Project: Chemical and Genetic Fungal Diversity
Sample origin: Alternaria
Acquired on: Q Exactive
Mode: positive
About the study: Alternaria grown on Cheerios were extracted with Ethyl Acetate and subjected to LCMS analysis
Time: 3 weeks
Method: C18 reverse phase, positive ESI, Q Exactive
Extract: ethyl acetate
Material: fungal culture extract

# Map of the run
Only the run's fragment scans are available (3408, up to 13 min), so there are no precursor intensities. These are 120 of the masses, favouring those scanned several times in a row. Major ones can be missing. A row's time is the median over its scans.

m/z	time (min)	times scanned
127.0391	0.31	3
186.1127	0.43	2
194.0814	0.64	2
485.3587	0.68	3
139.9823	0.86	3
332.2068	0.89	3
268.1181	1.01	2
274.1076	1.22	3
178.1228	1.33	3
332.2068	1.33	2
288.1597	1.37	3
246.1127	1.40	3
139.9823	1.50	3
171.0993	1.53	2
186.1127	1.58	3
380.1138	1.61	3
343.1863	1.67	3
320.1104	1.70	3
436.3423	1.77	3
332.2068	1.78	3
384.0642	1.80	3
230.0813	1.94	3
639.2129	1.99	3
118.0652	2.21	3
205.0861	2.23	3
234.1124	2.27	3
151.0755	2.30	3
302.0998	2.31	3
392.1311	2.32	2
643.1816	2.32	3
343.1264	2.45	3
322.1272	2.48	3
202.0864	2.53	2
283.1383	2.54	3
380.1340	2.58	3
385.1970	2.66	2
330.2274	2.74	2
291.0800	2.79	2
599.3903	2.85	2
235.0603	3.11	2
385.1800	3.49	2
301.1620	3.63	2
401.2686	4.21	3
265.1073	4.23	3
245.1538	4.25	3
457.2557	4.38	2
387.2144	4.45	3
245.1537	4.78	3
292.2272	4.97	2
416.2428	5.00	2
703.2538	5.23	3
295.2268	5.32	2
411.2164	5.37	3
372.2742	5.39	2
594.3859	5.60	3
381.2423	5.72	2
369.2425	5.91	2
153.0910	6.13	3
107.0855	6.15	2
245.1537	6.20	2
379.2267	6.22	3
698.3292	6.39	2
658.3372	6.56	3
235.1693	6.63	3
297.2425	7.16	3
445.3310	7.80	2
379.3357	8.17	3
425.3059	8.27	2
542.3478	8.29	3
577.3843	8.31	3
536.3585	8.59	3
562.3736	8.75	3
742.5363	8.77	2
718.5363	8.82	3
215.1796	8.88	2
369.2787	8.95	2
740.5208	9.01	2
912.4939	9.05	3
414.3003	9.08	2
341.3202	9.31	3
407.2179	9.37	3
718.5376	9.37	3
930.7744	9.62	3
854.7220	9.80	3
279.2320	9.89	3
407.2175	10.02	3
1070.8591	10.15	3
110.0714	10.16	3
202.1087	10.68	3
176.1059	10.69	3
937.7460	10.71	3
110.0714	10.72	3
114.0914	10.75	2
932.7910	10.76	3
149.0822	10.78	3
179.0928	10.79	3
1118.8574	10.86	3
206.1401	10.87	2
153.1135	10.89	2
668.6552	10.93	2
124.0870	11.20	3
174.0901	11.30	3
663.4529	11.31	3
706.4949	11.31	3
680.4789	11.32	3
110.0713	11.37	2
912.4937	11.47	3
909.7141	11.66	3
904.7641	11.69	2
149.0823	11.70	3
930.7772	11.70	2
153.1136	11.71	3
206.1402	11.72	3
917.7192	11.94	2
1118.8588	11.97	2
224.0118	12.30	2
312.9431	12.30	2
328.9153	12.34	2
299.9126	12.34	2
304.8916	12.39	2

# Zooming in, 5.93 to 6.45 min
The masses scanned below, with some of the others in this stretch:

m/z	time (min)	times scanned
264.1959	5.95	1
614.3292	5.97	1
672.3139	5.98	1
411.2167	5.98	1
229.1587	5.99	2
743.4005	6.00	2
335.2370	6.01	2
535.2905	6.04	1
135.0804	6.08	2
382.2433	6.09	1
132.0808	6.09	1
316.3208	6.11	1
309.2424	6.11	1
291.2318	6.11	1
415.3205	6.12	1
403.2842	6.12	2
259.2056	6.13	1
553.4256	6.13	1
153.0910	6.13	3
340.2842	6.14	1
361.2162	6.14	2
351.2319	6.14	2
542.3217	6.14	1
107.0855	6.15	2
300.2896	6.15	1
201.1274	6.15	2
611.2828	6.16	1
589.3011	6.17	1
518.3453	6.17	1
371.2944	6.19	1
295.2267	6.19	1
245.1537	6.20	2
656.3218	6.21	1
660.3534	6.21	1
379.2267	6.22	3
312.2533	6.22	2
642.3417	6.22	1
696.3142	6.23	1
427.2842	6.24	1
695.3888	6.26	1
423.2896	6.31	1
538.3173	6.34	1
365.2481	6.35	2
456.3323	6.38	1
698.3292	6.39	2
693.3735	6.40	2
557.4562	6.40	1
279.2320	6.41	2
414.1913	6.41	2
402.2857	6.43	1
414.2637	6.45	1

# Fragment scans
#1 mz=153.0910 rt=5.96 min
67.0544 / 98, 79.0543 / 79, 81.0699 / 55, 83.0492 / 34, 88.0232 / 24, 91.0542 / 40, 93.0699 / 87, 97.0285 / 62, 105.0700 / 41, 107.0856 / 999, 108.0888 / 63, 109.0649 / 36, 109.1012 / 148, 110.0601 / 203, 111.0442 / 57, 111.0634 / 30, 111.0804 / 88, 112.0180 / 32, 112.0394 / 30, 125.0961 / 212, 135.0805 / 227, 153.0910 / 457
The ion is C9H13O2+. Confidence 1.00.
Peak assignments: 67.0544 C5H7+ loss of C4H6O2; 79.0543 C6H7+ loss of C3H6O2; 81.0699 C6H9+ loss of C3H4O2; 93.0699 C7H9+ loss of C2H4O2; 97.0285 C5H5O2+ loss of C4H8; 105.0700 C8H9+ loss of CH4O2; 107.0856 C8H11+ loss of CH2O2; 109.1012 C8H13+ loss of CO2; 111.0442 C6H7O2+ loss of C3H6; 111.0804 C7H11O+ loss of C2H2O; 125.0961 C8H13O+ loss of CO; 135.0805 C9H11O+ loss of H2O; 153.0910 C9H13O2+ precursor

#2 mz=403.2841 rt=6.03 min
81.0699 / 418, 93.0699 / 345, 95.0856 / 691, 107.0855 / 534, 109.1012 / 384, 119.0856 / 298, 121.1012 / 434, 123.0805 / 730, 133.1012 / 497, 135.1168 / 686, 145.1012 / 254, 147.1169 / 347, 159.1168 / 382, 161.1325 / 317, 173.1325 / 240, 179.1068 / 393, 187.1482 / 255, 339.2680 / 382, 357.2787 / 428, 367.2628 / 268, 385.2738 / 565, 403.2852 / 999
The ion is C25H39O4+. Confidence 1.00.
Peak assignments: 81.0699 C6H9+; 93.0699 C7H9+; 95.0856 C7H11+; 107.0855 C8H11+; 109.1012 C8H13+; 119.0856 C9H11+; 121.1012 C9H13+; 123.0805 C8H11O+; 133.1012 C10H13+; 135.1168 C10H15+; 145.1012 C11H13+; 147.1169 C11H15+; 159.1168 C12H15+; 161.1325 C12H17+; 173.1325 C13H17+; 179.1068 C11H15O2+; 187.1482 C14H19+; 339.2680 C24H35O+ loss of CH2O2 + H2O; 357.2787 C24H37O2+ loss of CH2O2; 367.2628 C25H35O2+ loss of 2 H2O; 385.2738 C25H37O3+ loss of H2O; 403.2852 C25H39O4+ precursor

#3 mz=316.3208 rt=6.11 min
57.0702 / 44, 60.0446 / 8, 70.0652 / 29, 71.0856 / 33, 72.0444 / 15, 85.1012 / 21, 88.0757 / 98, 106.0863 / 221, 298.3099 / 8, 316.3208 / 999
The ion is C19H42NO2+. Confidence 1.00.
Peak assignments: 57.0702 C4H9+; 71.0856 C5H11+; 85.1012 C6H13+; 316.3208 C19H42NO2+ precursor

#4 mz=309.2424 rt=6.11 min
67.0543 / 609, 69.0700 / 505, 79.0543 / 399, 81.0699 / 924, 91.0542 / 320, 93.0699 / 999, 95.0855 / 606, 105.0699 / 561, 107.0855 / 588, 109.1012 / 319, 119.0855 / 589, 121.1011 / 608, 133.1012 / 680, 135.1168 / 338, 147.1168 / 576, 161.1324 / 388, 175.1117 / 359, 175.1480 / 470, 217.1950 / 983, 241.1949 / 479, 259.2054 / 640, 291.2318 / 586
The ion is C19H33O3+. Confidence 1.00.
Peak assignments: 67.0543 C5H7+; 69.0700 C5H9+; 79.0543 C6H7+; 81.0699 C6H9+; 91.0542 C7H7+; 93.0699 C7H9+; 95.0855 C7H11+; 105.0699 C8H9+; 107.0855 C8H11+; 109.1012 C8H13+; 119.0855 C9H11+ loss of C10H22O3; 121.1011 C9H13+ loss of C10H20O3; 133.1012 C10H13+ loss of C9H20O3; 135.1168 C10H15+ loss of C9H18O3; 147.1168 C11H15+ loss of C8H18O3; 161.1324 C12H17+ loss of C7H16O3; 175.1480 C13H19+ loss of C6H14O3; 217.1950 C16H25+ loss of C3H8O3; 241.1949 C18H25+; 259.2054 C18H27O+; 291.2318 C19H31O2+ loss of H2O

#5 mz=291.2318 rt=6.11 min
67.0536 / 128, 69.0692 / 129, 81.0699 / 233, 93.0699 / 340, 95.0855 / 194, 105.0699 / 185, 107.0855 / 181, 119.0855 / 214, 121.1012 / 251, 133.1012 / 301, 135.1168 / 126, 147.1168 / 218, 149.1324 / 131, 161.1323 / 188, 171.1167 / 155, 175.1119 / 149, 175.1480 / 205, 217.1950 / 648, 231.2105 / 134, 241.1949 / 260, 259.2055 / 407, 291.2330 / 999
The ion is C19H31O2+. Confidence 1.00.
Peak assignments: 67.0536 C5H7+; 69.0692 C5H9+; 81.0699 C6H9+; 93.0699 C7H9+ loss of C12H22O2; 95.0855 C7H11+ loss of C12H20O2; 105.0699 C8H9+ loss of C11H22O2; 107.0855 C8H11+ loss of C11H20O2; 119.0855 C9H11+ loss of C10H20O2; 121.1012 C9H13+ loss of C10H18O2; 133.1012 C10H13+ loss of C9H18O2; 135.1168 C10H15+ loss of C9H16O2; 147.1168 C11H15+ loss of C8H16O2; 149.1324 C11H17+ loss of C8H14O2; 161.1323 C12H17+ loss of C7H14O2; 175.1119 C12H15O+ loss of C7H16O; 175.1480 C13H19+ loss of C6H12O2; 217.1950 C16H25+ loss of C3H6O2; 231.2105 C17H27+ loss of C2H4O2; 241.1949 C18H25+; 259.2055 C18H27O+ loss of CH4O; 291.2330 C19H31O2+ precursor

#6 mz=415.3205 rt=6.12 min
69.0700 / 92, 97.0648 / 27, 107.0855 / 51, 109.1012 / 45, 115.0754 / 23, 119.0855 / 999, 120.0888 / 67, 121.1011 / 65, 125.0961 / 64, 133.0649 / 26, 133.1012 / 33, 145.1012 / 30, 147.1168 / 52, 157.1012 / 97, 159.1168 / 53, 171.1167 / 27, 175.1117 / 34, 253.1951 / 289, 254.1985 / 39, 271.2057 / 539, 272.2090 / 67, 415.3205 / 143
[M+H]+ of C27H42O3. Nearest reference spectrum diosgenin, CC1CCC2(OC1)OC1CC3C4CC=C5CC(O)CCC5(C)C4CCC3(C)C1C2C; the fit is partial, so an isomer is as likely. (Prenol lipids).
Peak assignments: 107.0855 C8H11+; 109.1012 C8H13+; 119.0855 C9H11+; 121.1011 C9H13+; 133.1012 C10H13+; 145.1012 C11H13+; 147.1168 C11H15+; 157.1012 C12H13+; 159.1168 C12H15+; 171.1167 C13H15+; 175.1117 C12H15O+; 253.1951 C19H25+ loss of C8H18O3; 271.2057 C19H27O+ loss of C8H16O2; 415.3205 C27H43O3+ precursor

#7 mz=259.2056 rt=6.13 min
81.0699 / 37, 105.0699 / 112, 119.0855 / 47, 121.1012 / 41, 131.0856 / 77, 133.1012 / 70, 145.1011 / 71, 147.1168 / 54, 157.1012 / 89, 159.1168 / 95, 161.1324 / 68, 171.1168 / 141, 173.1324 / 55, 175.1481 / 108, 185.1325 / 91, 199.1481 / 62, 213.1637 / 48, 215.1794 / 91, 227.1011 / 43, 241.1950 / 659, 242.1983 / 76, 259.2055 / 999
The ion is C18H27O+. Confidence 1.00. Likely class: Fatty Acyls.
Peak assignments: 81.0699 C6H9+ loss of C12H18O; 105.0699 C8H9+ loss of C10H18O; 119.0855 C9H11+ loss of C9H16O; 121.1012 C9H13+ loss of C9H14O; 131.0856 C10H11+ loss of C8H16O; 133.1012 C10H13+ loss of C8H14O; 145.1011 C11H13+ loss of C7H14O; 147.1168 C11H15+ loss of C7H12O; 157.1012 C12H13+ loss of C6H14O; 159.1168 C12H15+ loss of C6H12O; 161.1324 C12H17+ loss of C6H10O; 171.1168 C13H15+ loss of C5H12O; 173.1324 C13H17+ loss of C5H10O; 175.1481 C13H19+ loss of C5H8O; 185.1325 C14H17+ loss of C4H10O; 199.1481 C15H19+ loss of C3H8O; 213.1637 C16H21+ loss of C2H6O; 215.1794 C16H23+ loss of C2H4O; 241.1950 C18H25+ loss of H2O; 259.2055 C18H27O+ precursor

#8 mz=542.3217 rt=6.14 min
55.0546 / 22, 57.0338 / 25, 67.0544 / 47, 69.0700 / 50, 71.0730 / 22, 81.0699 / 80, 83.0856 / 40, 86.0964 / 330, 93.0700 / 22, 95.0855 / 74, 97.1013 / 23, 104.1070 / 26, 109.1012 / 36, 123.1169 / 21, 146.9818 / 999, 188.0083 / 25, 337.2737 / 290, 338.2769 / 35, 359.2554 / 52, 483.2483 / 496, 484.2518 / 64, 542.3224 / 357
C26H50NNaO7P+; most likely C26H50NO7P as [M+Na]+. No structure assigned. Confidence 0.97. Likely class: Glycerophospholipids.
Peak assignments: 67.0544 C5H7+; 69.0700 C5H9+; 81.0699 C6H9+; 83.0856 C6H11+; 86.0964 C5H12N+; 95.0855 C7H11+; 146.9818 C2H5NaO4P+; 337.2737 C21H37O3+; 359.2554 C21H36NaO3+ loss of C5H14NO4P; 483.2483 C23H41NaO7P+ loss of C3H9N; 542.3224 C26H50NNaO7P+ precursor

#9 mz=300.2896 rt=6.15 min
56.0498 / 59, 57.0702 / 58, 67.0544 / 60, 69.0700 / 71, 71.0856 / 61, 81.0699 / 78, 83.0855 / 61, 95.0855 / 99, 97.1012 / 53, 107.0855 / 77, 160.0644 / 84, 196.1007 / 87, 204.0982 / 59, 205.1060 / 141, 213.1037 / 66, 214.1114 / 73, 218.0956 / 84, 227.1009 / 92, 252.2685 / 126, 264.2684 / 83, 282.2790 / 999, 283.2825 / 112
The ion is C18H38NO2+. Confidence 1.00.
Peak assignments: 56.0498 C3H6N+; 57.0702 C4H9+; 67.0544 C5H7+; 69.0700 C5H9+; 71.0856 C5H11+; 81.0699 C6H9+; 83.0855 C6H11+; 95.0855 C7H11+; 97.1012 C7H13+; 107.0855 C8H11+; 252.2685 C17H34N+ loss of CH4O2; 264.2684 C18H34N+ loss of 2 H2O; 282.2790 C18H36NO+ loss of H2O

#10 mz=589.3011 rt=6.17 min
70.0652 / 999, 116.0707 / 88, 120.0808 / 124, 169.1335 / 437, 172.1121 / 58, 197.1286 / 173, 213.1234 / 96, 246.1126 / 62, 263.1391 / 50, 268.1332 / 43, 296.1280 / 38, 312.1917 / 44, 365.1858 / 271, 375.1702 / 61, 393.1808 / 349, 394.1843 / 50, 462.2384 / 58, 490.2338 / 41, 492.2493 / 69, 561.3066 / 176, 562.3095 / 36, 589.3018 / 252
C33H41N4O6+; most likely C33H40N4O6 as [M+H]+. No structure assigned. Confidence 1.00. Likely class: Peptidomimetics.
Possible structures for C33H40N4O6 [M+H]+ (probability): CC(C)C1NC(=O)C2CCCN2C(=O)C(Cc2ccccc2)NC(=O)C(Cc2ccccc2)OC(=O)C2CCCN2C1=O (in silico), p=21%; not listed, p=79%
Peak assignments: 70.0652 C4H8N+; 116.0707 C5H10NO2+; 120.0808 C8H10N+; 169.1335 C9H17N2O+; 172.1121 C12H14N+; 197.1286 C10H17N2O2+; 213.1234 C10H17N2O3+; 246.1126 C14H16NO3+; 263.1391 C14H19N2O3+; 268.1332 C17H18NO2+; 312.1917 C15H26N3O4+; 365.1858 C22H25N2O3+; 375.1702 C23H23N2O3+; 393.1808 C23H25N2O4+ loss of C10H16N2O2; 462.2384 C27H32N3O4+ loss of C6H9NO2; 490.2338 C28H32N3O5+ loss of C5H9NO; 492.2493 C28H34N3O5+ loss of C5H7NO; 561.3066 C32H41N4O5+ loss of CO; 589.3018 C33H41N4O6+ precursor

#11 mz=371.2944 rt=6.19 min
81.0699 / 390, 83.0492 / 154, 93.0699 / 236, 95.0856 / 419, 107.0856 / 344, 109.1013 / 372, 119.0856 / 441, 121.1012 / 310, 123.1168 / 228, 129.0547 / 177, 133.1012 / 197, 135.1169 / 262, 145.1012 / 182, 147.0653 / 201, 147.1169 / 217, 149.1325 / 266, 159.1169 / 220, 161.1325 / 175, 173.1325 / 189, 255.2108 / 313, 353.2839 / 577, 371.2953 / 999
The ion is C25H39O2+. Confidence 1.00.
Peak assignments: 81.0699 C6H9+; 83.0492 C5H7O+; 93.0699 C7H9+; 95.0856 C7H11+; 107.0856 C8H11+; 109.1013 C8H13+; 119.0856 C9H11+; 121.1012 C9H13+; 123.1168 C9H15+; 133.1012 C10H13+; 135.1169 C10H15+; 145.1012 C11H13+; 147.1169 C11H15+; 149.1325 C11H17+; 159.1169 C12H15+; 161.1325 C12H17+; 173.1325 C13H17+ loss of C12H22O2; 255.2108 C19H27+ loss of C6H12O2; 353.2839 C25H37O+ loss of H2O; 371.2953 C25H39O2+ precursor

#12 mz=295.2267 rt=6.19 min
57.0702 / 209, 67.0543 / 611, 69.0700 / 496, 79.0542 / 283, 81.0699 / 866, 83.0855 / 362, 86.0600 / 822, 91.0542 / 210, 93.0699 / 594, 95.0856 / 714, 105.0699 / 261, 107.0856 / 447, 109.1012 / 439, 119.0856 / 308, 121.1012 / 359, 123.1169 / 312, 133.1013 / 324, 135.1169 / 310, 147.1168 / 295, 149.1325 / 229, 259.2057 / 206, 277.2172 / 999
The ion is C18H31O3+. Confidence 1.00.
Peak assignments: 57.0702 C4H9+; 67.0543 C5H7+; 69.0700 C5H9+; 79.0542 C6H7+; 81.0699 C6H9+; 83.0855 C6H11+; 91.0542 C7H7+; 93.0699 C7H9+; 95.0856 C7H11+; 105.0699 C8H9+ loss of C10H22O3; 107.0856 C8H11+ loss of C10H20O3; 109.1012 C8H13+ loss of C10H18O3; 119.0856 C9H11+ loss of C9H20O3; 121.1012 C9H13+ loss of C9H18O3; 123.1169 C9H15+ loss of C9H16O3; 133.1013 C10H13+ loss of C8H18O3; 135.1169 C10H15+ loss of C8H16O3; 147.1168 C11H15+ loss of C7H16O3; 149.1325 C11H17+ loss of C7H14O3; 259.2057 C18H27O+ loss of 2 H2O; 277.2172 C18H29O2+ loss of H2O

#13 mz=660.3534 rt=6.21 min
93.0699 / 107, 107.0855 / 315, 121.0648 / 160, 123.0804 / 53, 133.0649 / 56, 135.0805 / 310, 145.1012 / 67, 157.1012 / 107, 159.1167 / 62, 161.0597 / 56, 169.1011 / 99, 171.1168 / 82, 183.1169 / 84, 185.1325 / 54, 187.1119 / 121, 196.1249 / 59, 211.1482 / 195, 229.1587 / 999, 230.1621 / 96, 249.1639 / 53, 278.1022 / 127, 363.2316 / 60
By mass alone: 171.1168 C13H15+, 169.1011 C13H13+, 159.1167 C12H15+, 157.1012 C12H13+, 145.1012 C11H13+, 135.0805 C9H11O+, 123.0804 C8H11O+, 121.0648 C8H9O+, 107.0855 C8H11+, 93.0699 C7H9+. Tentative formulas, best first: C39H50NO8+, score 0.47. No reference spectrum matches.

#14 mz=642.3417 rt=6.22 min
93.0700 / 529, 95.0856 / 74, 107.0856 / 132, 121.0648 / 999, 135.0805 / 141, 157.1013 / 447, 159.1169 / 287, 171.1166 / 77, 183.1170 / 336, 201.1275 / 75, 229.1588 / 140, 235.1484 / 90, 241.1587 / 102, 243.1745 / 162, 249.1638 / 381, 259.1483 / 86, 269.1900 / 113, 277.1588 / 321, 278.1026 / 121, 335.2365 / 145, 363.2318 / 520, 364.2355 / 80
By mass alone: 171.1166 C13H15+, 159.1169 C12H15+, 157.1013 C12H13+, 135.0805 C9H11O+, 121.0648 C8H9O+, 107.0856 C8H11+, 95.0856 C7H11+, 93.0700 C7H9+. Tentative formulas, best first: C39H48NO7+, score 0.37; C32H53NO10P+, score 0.14. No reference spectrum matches.

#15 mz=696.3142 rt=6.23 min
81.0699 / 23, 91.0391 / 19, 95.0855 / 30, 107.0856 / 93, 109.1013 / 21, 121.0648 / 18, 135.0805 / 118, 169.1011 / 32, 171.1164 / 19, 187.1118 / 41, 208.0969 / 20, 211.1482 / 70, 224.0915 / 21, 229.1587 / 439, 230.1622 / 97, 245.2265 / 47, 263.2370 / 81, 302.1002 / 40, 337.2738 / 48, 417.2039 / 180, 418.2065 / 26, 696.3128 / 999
By mass alone: 169.1011 C13H13+, 135.0805 C9H11O+, 107.0856 C8H11+, 95.0855 C7H11+, 81.0699 C6H9+. Tentative formulas, best first: C39H47NNaO9+, score 0.08. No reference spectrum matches.

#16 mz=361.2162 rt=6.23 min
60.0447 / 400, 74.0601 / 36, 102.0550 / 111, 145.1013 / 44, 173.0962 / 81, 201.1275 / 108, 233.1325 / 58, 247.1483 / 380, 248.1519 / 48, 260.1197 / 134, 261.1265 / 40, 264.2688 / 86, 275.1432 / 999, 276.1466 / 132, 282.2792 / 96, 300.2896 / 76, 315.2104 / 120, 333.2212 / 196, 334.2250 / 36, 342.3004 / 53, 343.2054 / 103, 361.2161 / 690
The ion is C25H29O2+. Confidence 0.96.
Peak assignments: 145.1013 C11H13+; 173.0962 C12H13O+ loss of C13H16O; 201.1275 C14H17O+ loss of C11H12O; 233.1325 C18H17+ loss of C7H12O2; 247.1483 C19H19+ loss of C6H10O2; 260.1197 C19H16O+•; 261.1265 C19H17O+ loss of C6H12O; 275.1432 C20H19O+ loss of C5H10O; 315.2104 C24H27+ loss of CH2O2; 333.2212 C24H29O+ loss of CO; 343.2054 C25H27O+ loss of H2O; 361.2161 C25H29O2+ precursor

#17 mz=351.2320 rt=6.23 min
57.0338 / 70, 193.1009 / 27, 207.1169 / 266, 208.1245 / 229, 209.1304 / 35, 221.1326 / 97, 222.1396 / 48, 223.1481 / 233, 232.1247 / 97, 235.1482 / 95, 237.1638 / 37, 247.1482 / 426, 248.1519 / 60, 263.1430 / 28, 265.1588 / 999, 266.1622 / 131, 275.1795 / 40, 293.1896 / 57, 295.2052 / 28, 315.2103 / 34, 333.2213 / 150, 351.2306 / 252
The ion is C24H31O2+. Confidence 0.99.
Peak assignments: 57.0338 C3H5O+; 207.1169 C16H15+ loss of C8H16O2; 208.1245 C16H16+•; 221.1326 C17H17+ loss of C7H14O2; 223.1481 C17H19+ loss of C7H12O2; 235.1482 C18H19+ loss of C6H12O2; 247.1482 C19H19+ loss of C5H12O2; 265.1588 C19H21O+ loss of C5H10O; 293.1896 C21H25O+ loss of C3H6O; 333.2213 C24H29O+ loss of H2O; 351.2306 C24H31O2+ precursor

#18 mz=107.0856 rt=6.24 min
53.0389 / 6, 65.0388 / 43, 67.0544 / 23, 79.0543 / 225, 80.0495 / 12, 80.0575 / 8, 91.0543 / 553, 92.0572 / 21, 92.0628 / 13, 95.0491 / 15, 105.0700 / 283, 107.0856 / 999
The ion is C8H11+. Confidence 1.00.
Peak assignments: 65.0388 C5H5+ loss of C3H6; 67.0544 C5H7+ loss of C3H4; 79.0543 C6H7+ loss of C2H4; 91.0543 C7H7+ loss of CH4; 107.0856 C8H11+ precursor

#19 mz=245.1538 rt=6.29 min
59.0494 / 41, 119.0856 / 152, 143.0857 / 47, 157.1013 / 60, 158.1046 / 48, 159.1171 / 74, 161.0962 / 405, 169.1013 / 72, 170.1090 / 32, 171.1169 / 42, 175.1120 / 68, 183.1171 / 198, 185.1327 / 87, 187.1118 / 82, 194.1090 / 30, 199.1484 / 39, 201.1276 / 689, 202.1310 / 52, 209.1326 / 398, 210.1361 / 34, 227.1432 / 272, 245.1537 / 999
The ion is C16H21O2+. Confidence 0.99.
Peak assignments: 59.0494 C3H7O+ loss of C13H14O; 119.0856 C9H11+ loss of C7H10O2; 143.0857 C11H11+ loss of C5H10O2; 157.1013 C12H13+ loss of C4H8O2; 159.1171 C12H15+ loss of C4H6O2; 161.0962 C11H13O+ loss of C5H8O; 169.1013 C13H13+ loss of C3H8O2; 171.1169 C13H15+ loss of C3H6O2; 175.1120 C12H15O+ loss of C4H6O; 183.1171 C14H15+ loss of C2H6O2; 185.1327 C14H17+ loss of C2H4O2; 187.1118 C13H15O+ loss of C3H6O; 199.1484 C15H19+ loss of CH2O2; 201.1276 C14H17O+ loss of C2H4O; 209.1326 C16H17+ loss of 2 H2O; 227.1432 C16H19O+ loss of H2O; 245.1537 C16H21O2+ precursor

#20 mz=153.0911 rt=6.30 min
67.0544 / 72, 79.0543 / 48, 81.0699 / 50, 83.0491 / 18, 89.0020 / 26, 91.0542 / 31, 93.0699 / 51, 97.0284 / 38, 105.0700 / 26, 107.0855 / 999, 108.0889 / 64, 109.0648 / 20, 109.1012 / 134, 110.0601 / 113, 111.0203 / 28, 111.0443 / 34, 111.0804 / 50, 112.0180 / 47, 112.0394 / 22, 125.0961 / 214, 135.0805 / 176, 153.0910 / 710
The ion is C9H13O2+. Confidence 1.00.
Peak assignments: 67.0544 C5H7+ loss of C4H6O2; 79.0543 C6H7+ loss of C3H6O2; 81.0699 C6H9+ loss of C3H4O2; 93.0699 C7H9+ loss of C2H4O2; 107.0855 C8H11+ loss of CH2O2; 109.1012 C8H13+ loss of CO2; 111.0804 C7H11O+ loss of C2H2O; 125.0961 C8H13O+ loss of CO; 135.0805 C9H11O+ loss of H2O; 153.0910 C9H13O2+ precursor

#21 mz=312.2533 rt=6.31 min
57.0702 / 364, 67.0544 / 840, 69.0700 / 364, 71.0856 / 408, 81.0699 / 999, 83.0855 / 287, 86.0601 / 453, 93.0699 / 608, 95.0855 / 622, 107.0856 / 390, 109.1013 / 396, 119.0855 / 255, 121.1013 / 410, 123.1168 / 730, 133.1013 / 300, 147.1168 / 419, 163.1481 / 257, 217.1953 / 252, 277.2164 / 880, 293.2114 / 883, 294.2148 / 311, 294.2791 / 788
The ion is C18H34NO3+. Confidence 0.98.
Peak assignments: 57.0702 C4H9+; 67.0544 C5H7+; 69.0700 C5H9+; 71.0856 C5H11+; 81.0699 C6H9+; 83.0855 C6H11+; 93.0699 C7H9+; 95.0855 C7H11+; 107.0856 C8H11+; 109.1013 C8H13+; 119.0855 C9H11+; 121.1013 C9H13+ loss of C9H21NO3; 123.1168 C9H15+ loss of C9H19NO3; 133.1013 C10H13+; 147.1168 C11H15+; 163.1481 C12H19+ loss of C6H15NO3; 217.1953 C16H25+; 277.2164 C18H29O2+ loss of H2O + NH3

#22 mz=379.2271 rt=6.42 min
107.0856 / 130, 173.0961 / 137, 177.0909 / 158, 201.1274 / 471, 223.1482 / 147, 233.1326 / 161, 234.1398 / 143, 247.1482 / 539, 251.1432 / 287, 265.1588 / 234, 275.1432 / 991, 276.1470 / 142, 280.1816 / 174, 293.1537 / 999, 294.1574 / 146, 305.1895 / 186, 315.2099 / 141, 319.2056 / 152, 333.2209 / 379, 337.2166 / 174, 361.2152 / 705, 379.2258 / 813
The ion is C25H31O3+. Confidence 1.00.
Peak assignments: 107.0856 C8H11+; 173.0961 C12H13O+; 177.0909 C11H13O2+; 201.1274 C14H17O+ loss of C11H14O2; 223.1482 C17H19+ loss of C8H12O3; 233.1326 C18H17+ loss of C7H14O3; 234.1398 C18H18+•; 247.1482 C19H19+ loss of C6H12O3; 251.1432 C18H19O+ loss of C7H12O2; 265.1588 C19H21O+ loss of C6H10O2; 275.1432 C20H19O+ loss of C5H12O2; 280.1816 C20H24O+•; 293.1537 C20H21O2+ loss of C5H10O; 305.1895 C22H25O+ loss of C3H6O2; 315.2099 C24H27+ loss of CH2O2 + H2O; 319.2056 C23H27O+ loss of C2H4O2; 333.2209 C24H29O+ loss of CH2O2; 337.2166 C23H29O2+ loss of C2H2O; 361.2152 C25H29O2+ loss of H2O; 379.2258 C25H31O3+ precursor

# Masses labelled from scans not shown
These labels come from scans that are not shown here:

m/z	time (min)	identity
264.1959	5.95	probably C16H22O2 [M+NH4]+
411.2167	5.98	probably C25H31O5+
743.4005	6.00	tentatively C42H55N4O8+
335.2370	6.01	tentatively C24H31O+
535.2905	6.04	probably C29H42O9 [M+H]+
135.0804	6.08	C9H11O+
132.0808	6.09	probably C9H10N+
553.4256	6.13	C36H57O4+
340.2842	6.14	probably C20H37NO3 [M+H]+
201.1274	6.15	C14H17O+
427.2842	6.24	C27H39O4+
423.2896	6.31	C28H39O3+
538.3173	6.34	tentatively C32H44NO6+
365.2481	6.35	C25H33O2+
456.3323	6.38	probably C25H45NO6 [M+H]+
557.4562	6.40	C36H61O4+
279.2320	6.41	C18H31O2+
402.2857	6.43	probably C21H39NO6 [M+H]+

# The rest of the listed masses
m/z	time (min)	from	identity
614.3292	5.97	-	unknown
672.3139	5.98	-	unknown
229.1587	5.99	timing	probably [M+H-H2O]+ of the molecule that gives 264.1959 (C16H22O2)
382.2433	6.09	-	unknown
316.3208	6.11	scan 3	C19H42NO2+
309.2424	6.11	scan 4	C19H33O3+
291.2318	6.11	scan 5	C19H31O2+
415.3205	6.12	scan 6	tentatively diosgenin or an isomer, C27H42O3 [M+H]+
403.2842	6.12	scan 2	C25H39O4+
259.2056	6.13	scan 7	C18H27O+
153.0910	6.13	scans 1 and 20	C9H13O2+
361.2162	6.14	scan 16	C25H29O2+
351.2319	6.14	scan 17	C24H31O2+
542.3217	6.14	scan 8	probably C26H50NO7P [M+Na]+
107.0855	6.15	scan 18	C8H11+
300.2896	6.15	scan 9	C18H38NO2+
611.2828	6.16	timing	probably [M+Na]+ of the molecule that gives 589.3011 (C33H40N4O6)
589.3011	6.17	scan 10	probably C33H40N4O6 [M+H]+
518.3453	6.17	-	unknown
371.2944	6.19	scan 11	C25H39O2+
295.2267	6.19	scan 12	C18H31O3+
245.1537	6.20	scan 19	C16H21O2+
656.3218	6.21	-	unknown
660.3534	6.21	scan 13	unknown
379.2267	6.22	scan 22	C25H31O3+
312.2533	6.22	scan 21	C18H34NO3+
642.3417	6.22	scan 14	unknown
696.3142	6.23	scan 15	unknown
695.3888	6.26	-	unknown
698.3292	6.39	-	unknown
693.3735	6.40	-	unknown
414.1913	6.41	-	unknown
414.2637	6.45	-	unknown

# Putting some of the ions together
- At 5.95 min, 2 masses probably come from one molecule, C16H22O2: 264.1959 [M+NH4]+ and 229.1587 [M+H-H2O]+.
- At 6.17 min, 2 masses probably come from one molecule, C33H40N4O6: 589.3011 [M+H]+ and 611.2828 [M+Na]+.